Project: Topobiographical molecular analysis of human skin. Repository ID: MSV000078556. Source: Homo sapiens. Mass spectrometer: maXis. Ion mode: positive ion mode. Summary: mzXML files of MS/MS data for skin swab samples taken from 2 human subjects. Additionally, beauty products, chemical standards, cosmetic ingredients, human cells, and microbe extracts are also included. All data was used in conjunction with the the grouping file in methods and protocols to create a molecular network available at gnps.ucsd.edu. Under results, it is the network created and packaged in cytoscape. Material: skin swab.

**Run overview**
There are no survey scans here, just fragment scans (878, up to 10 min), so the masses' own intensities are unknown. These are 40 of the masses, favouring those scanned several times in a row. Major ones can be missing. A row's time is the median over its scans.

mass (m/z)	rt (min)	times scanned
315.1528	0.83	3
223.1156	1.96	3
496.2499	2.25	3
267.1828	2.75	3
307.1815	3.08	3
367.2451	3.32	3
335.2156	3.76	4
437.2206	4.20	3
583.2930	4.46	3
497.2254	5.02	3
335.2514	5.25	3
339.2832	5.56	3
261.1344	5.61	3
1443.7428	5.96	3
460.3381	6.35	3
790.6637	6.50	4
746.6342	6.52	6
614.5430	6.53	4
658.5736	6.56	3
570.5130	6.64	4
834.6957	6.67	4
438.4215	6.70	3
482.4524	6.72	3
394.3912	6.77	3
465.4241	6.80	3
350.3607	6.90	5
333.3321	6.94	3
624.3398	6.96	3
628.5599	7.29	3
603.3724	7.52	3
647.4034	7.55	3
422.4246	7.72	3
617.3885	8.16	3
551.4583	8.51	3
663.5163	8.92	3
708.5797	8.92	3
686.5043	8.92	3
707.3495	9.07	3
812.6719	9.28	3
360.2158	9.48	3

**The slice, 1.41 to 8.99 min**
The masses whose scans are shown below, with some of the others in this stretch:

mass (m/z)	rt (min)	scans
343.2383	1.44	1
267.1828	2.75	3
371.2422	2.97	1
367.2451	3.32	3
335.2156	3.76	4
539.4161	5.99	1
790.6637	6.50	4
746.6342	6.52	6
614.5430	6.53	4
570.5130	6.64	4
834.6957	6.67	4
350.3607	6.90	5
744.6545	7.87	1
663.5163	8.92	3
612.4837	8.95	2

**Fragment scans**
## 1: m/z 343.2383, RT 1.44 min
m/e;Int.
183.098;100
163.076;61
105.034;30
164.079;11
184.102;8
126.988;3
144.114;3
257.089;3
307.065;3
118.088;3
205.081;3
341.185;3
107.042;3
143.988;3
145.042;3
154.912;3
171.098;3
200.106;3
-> Ion formula probably C21H31N2O2+. This ion alone may not settle the call. Some main peaks are unassigned, so the spectrum may be mixed.

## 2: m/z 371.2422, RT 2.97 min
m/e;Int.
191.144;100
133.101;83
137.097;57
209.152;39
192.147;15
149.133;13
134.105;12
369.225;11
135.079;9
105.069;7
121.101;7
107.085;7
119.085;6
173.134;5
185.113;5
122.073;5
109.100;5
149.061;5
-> Ion formula probably C20H35O6+. This ion alone may not settle the call. Estimated probability 0.51.
Peak assignments:
  105.069: C8H9+
  107.085: C8H11+
  109.100: C8H13+
  119.085: C9H11+
  121.101: C9H13+
  133.101: C10H13+
  135.079: C9H11O+
  137.097: C9H13O+
  149.061: C9H9O2+
  149.133: C11H17+
  191.144: C13H19O+ (C7H16O5 lost)
  209.152: C13H21O2+ (C7H14O4 lost)

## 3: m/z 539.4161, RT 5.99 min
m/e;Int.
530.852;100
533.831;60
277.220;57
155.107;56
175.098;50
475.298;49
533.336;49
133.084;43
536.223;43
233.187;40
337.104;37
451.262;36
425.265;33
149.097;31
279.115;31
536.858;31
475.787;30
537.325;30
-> Ion formula probably C28H59O9+.

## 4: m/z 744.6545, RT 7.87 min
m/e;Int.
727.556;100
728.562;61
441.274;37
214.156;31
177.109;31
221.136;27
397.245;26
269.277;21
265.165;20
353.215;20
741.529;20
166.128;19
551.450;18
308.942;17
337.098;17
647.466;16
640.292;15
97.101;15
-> Ion formula probably C47H86NO5+.

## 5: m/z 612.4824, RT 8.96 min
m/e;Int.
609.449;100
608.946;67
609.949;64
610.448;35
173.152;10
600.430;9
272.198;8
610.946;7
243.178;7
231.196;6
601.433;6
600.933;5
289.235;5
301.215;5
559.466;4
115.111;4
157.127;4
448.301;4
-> Ion formula probably C35H66NO7+. This ion alone may not settle the call.

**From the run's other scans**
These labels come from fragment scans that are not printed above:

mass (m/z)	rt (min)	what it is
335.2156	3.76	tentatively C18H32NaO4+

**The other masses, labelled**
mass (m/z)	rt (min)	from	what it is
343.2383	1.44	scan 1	tentatively C21H31N2O2+ (the spectrum may be mixed)
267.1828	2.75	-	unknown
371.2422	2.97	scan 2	tentatively C20H35O6+
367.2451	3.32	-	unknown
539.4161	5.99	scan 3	tentatively C28H59O9+
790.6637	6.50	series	likely an ethoxylated polymer, one of a series 44.026 Da apart in neutral mass
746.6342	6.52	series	likely an ethoxylated polymer, one of a series 44.026 Da apart in neutral mass
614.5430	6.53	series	likely an ethoxylated polymer, one of a series 44.026 Da apart in neutral mass
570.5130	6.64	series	likely an ethoxylated polymer, one of a series 44.026 Da apart in neutral mass
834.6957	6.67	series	likely an ethoxylated polymer, one of a series 44.026 Da apart in neutral mass
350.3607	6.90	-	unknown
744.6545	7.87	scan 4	tentatively C47H86NO5+
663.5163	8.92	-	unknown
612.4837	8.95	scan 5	tentatively C35H66NO7+